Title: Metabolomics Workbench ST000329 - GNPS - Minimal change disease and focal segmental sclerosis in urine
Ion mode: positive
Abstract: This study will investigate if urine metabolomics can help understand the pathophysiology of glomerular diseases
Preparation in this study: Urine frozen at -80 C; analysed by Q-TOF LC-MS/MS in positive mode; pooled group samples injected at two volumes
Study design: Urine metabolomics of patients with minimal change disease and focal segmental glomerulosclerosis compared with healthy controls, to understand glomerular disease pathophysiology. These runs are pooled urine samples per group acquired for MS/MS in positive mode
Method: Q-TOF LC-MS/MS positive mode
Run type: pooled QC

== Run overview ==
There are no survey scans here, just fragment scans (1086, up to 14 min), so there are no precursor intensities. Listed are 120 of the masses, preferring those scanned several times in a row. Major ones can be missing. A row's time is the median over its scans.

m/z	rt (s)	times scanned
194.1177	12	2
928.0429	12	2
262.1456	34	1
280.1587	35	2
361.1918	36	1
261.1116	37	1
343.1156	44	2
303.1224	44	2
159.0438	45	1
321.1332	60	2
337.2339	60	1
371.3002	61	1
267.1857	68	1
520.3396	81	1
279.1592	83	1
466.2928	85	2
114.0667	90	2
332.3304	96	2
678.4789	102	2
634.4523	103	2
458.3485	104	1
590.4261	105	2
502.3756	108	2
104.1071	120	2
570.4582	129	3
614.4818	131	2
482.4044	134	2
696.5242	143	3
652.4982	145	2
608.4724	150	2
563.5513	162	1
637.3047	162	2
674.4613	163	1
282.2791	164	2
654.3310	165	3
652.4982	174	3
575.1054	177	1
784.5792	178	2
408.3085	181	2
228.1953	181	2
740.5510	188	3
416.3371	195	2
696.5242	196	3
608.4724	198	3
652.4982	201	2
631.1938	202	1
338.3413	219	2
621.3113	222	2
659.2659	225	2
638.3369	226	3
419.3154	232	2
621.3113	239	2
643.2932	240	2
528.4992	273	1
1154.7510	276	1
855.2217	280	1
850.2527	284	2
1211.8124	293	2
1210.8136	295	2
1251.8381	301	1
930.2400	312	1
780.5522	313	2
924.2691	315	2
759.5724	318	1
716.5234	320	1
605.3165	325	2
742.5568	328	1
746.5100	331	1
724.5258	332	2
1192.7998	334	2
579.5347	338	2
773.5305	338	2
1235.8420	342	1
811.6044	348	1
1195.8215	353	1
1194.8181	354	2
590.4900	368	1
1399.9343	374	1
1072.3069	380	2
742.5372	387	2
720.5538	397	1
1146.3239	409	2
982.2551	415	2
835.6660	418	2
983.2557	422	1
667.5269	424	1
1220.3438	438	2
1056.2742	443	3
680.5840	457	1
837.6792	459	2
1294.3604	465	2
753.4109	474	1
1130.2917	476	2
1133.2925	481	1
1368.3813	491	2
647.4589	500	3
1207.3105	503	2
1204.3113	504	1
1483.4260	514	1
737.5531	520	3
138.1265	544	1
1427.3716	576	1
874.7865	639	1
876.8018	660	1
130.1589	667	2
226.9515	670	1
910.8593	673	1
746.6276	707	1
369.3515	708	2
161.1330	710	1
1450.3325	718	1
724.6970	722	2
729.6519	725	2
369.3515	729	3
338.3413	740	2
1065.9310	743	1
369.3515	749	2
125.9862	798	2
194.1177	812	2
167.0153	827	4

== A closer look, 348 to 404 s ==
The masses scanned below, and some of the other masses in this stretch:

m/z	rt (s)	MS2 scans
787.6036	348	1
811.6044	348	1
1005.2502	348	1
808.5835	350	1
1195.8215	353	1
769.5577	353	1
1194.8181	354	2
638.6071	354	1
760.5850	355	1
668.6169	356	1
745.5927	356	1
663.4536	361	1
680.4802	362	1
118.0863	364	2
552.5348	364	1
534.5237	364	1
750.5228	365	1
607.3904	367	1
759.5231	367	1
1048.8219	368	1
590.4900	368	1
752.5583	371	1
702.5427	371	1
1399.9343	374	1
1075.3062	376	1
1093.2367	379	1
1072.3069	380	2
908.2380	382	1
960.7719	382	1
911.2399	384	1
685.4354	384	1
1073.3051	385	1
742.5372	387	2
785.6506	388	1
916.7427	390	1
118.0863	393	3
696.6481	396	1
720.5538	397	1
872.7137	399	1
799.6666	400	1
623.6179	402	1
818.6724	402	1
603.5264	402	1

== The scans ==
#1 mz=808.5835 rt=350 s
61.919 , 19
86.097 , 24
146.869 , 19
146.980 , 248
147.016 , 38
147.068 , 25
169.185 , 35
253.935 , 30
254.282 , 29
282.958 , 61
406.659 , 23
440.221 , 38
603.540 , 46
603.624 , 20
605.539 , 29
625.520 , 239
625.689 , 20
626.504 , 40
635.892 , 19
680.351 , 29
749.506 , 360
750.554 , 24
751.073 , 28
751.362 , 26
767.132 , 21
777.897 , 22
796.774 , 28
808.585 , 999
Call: Likely the lipid PC 36:2 (C44H84NO8P, [M+Na]+). (p = 0.75).
Peak assignments:
  86.097 = C5H12N+
  254.282 = C17H36N+
  625.520 = C41H69O4+
  749.506 = C41H75NaO8P+ (C3H9N lost)
  808.585 = C44H84NNaO8P+ (precursor)

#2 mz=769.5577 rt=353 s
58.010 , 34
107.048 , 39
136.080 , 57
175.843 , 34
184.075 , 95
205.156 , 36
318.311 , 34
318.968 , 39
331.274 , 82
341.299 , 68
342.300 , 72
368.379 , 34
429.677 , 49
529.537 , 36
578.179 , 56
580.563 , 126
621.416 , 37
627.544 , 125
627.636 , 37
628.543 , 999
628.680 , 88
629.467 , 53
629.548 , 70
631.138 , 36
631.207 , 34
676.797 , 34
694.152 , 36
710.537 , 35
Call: Best ion formula, uncertain: C43H79NO8P+. (p = 0.76) Class: Glycerophospholipids. The selected precursor is its M+1 isotope peak.

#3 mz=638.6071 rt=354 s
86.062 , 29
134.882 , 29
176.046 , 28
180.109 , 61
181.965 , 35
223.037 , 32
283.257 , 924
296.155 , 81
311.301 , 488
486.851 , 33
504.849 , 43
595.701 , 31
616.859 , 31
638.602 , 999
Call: Best ion formula, uncertain: C40H80NO4+. A better scan would help confirm this. Some main peaks are unassigned, so the spectrum may be mixed.

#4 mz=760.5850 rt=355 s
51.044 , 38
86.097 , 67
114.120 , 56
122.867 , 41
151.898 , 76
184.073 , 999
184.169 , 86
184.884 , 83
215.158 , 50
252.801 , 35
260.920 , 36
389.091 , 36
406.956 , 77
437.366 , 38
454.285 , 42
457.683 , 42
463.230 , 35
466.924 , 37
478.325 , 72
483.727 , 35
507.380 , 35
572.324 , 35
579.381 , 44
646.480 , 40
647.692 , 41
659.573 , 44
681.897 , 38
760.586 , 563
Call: [M+H]+ of PC 34:1, C42H82NO8P (rule-based lipid annotation).
Peak assignments:
  86.097 = C5H12N+
  184.073 = C5H15NO4P+
  184.169 = C11H22NO+
  478.325 = C24H49NO6P+
  659.573 = C39H80O5P+ (C3H3NO3 lost)
  760.586 = C42H83NO8P+ (precursor)

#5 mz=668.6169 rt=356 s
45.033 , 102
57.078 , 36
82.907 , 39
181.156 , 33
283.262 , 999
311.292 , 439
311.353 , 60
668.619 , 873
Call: Best ion formula, uncertain: C41H82NO5+. (p = 0.67).
Peak assignments:
  45.033 = C2H5O+
  283.262 = C18H35O2+
  311.292 = C20H39O2+
  668.619 = C41H82NO5+ (precursor)

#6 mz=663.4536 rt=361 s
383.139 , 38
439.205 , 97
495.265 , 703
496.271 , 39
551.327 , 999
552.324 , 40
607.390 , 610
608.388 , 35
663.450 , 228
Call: Putatively Tris(2,4-di-tert-butylphenyl)phosphate (C42H63O4P, [M+H]+): CC(C)(C)c1ccc(OP(=O)(Oc2ccc(C(C)(C)C)cc2C(C)(C)C)Oc2ccc(C(C)(C)C)cc2C(C)(C)C)c(C(C)(C)C)c1. Class: Organic acids and derivatives / Organic phosphoric acids and derivatives.
Peak assignments:
  383.139 = C22H24O4P+
  495.265 = C30H40O4P+ (C12H24 lost)
  551.327 = C34H48O4P+ (C8H16 lost)
  607.390 = C38H56O4P+ (C4H8 lost)
  663.450 = C42H64O4P+ (precursor)

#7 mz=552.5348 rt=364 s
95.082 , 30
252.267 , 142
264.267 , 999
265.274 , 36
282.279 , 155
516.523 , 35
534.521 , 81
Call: Cer 18:1;O2/17:0, C35H69NO3, [M+H]+; ceramide by its class-specific fragments.
Peak assignments:
  252.267 = C17H34N+
  264.267 = C18H34N+
  282.279 = C18H36NO+
  534.521 = C35H68NO2+ (H2O lost)

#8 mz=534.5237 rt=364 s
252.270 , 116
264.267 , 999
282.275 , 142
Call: Appears at about the same time as scan 7, and the two masses fit one molecule, C35H69NO3, as [M+H]+ there and [M+H-H2O]+ here. [M+H-H2O]+ of Cer 18:1;O2/17:0, C35H69NO3 (rule-based lipid annotation).
Peak assignments:
  264.267 = C18H34N+

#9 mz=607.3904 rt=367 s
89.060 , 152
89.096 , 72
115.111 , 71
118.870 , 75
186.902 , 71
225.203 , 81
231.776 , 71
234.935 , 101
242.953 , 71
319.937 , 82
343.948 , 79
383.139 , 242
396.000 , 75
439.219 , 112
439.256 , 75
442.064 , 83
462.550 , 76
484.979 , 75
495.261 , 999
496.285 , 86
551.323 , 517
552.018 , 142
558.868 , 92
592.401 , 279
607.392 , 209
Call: Formula: undetermined. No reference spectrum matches.

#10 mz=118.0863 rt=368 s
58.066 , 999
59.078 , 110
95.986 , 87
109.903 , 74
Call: Ion formula C5H12NO2+; adduct and structure open. (p = 0.98).
Peak assignments:
  58.066 = C3H8N+ (C2H4O2 lost)

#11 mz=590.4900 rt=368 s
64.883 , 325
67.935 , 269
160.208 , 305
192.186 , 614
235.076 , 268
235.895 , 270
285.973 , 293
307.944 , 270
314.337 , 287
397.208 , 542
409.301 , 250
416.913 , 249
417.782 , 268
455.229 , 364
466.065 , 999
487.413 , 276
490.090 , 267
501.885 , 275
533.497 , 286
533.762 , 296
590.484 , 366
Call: Elutes with scan 7, and the two masses fit one molecule, C35H69NO3, as [M+H]+ there and [M+K]+ here. That would make the ion C35H69KNO3+.

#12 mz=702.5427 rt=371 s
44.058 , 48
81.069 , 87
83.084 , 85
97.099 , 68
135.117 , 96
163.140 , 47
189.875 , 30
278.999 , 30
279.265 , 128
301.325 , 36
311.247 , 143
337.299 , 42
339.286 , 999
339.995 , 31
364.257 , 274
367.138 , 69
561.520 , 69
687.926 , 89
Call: Ion formula C39H77NO7P+; adduct and structure open. Some main peaks are unassigned, so the spectrum may be mixed.

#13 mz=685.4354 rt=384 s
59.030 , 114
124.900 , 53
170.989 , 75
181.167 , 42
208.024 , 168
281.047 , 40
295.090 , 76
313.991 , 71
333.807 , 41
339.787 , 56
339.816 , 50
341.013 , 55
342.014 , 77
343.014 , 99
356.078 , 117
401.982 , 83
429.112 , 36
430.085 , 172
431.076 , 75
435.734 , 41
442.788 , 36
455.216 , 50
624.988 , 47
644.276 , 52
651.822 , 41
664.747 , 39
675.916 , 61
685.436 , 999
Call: Ion formula C42H63NaO4P+; adduct and structure open. Another ion of the same compound would help confirm this.

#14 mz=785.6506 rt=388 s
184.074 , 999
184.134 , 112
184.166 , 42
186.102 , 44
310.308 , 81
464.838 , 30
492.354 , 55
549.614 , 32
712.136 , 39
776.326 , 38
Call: SM 40:2;O2, C45H89N2O6P, [M+H]+; sphingomyelin by its class-specific fragments.
Peak assignments:
  310.308 = C20H40NO+

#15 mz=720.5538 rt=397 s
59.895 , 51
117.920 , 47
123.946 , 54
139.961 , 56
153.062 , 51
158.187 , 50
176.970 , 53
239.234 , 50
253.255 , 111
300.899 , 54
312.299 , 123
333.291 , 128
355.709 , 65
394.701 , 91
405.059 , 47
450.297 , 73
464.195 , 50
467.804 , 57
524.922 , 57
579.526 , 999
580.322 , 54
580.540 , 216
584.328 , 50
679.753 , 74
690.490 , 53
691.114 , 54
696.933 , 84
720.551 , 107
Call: Ion formula C39H79NO8P+; adduct and structure open. (p = 1.00). Class: Glycerophospholipids.
Peak assignments:
  450.297 = C22H45NO6P+
  720.551 = C39H79NO8P+ (precursor)

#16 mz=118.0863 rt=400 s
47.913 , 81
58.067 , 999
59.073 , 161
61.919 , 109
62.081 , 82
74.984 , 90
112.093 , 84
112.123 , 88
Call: Best ion formula, uncertain: C5H12NO2+. Some main peaks are unassigned, so the spectrum may be mixed.

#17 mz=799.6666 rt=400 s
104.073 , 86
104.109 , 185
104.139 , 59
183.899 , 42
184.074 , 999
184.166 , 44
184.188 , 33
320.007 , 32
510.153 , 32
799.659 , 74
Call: [M+H]+ of SM 41:2;O2, C46H91N2O6P (rule-based lipid annotation).
Peak assignments:
  184.074 = C5H15NO4P+
  799.659 = C46H92N2O6P+ (precursor)

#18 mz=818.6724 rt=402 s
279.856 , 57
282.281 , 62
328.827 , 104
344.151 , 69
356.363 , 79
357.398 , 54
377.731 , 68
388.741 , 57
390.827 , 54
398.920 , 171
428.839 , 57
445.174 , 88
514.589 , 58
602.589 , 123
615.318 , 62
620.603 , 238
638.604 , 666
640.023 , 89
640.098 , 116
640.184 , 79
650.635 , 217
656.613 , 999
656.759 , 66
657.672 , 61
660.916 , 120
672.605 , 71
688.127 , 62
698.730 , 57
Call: Likely formula C46H91NO10 ([M+H]+, ion C46H92NO10+). (p = 0.98). Class: Sphingolipids.
Peak assignments:
  638.604 = C40H80NO4+ (C6H12O6 lost)
  656.613 = C40H82NO5+ (C6H10O5 lost)

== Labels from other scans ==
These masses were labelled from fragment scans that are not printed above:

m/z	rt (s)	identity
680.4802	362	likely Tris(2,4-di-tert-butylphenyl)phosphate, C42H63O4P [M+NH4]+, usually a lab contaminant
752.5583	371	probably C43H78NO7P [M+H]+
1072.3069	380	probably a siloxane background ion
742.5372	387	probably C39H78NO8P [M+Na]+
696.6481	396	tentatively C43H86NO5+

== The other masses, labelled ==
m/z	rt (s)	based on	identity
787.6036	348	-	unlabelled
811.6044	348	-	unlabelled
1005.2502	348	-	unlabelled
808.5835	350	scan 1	likely PC 36:2, C44H84NO8P [M+Na]+
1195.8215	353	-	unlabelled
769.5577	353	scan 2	perhaps an isotope peak of C43H79NO8P+
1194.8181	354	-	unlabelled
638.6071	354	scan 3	tentatively C40H80NO4+ (the spectrum may be mixed)
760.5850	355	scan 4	PC 34:1, C42H82NO8P [M+H]+
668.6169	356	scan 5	tentatively C41H82NO5+
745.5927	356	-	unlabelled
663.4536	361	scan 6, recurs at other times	putatively Tris(2,4-di-tert-butylphenyl)phosphate, C42H63O4P [M+H]+, usually a lab contaminant (perhaps background, or a peak's tail)
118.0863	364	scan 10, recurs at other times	C5H12NO2+ (perhaps background, or a peak's tail)
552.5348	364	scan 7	Cer 18:1;O2/17:0, C35H69NO3 [M+H]+
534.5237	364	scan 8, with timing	probably [M+H-H2O]+ of the molecule that gives 552.5348 (Cer 18:1;O2/17:0)
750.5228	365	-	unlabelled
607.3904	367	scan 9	unlabelled
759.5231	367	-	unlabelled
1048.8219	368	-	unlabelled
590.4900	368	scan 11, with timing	probably [M+K]+ of the molecule that gives 552.5348 (Cer 18:1;O2/17:0)
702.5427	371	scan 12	probably C39H77NO7P+ (the spectrum may be mixed)
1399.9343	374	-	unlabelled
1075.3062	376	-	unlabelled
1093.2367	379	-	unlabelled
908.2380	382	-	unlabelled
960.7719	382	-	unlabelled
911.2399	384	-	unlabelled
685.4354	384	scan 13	probably C42H63NaO4P+
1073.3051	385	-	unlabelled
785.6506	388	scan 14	SM 40:2;O2, C45H89N2O6P [M+H]+
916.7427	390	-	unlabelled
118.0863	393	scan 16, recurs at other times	tentatively C5H12NO2+ (the spectrum may be mixed) (perhaps background, or a peak's tail)
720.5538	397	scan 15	C39H79NO8P+
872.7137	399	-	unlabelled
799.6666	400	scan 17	SM 41:2;O2, C46H91N2O6P [M+H]+
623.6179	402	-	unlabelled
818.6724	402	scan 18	probably C46H91NO10 [M+H]+
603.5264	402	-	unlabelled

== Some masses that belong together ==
- At 364 s, 3 masses probably come from one molecule, Cer 18:1;O2/17:0 (C35H69NO3): 552.5348 [M+H]+, 590.4900 [M+K]+ and 534.5237 [M+H-H2O]+.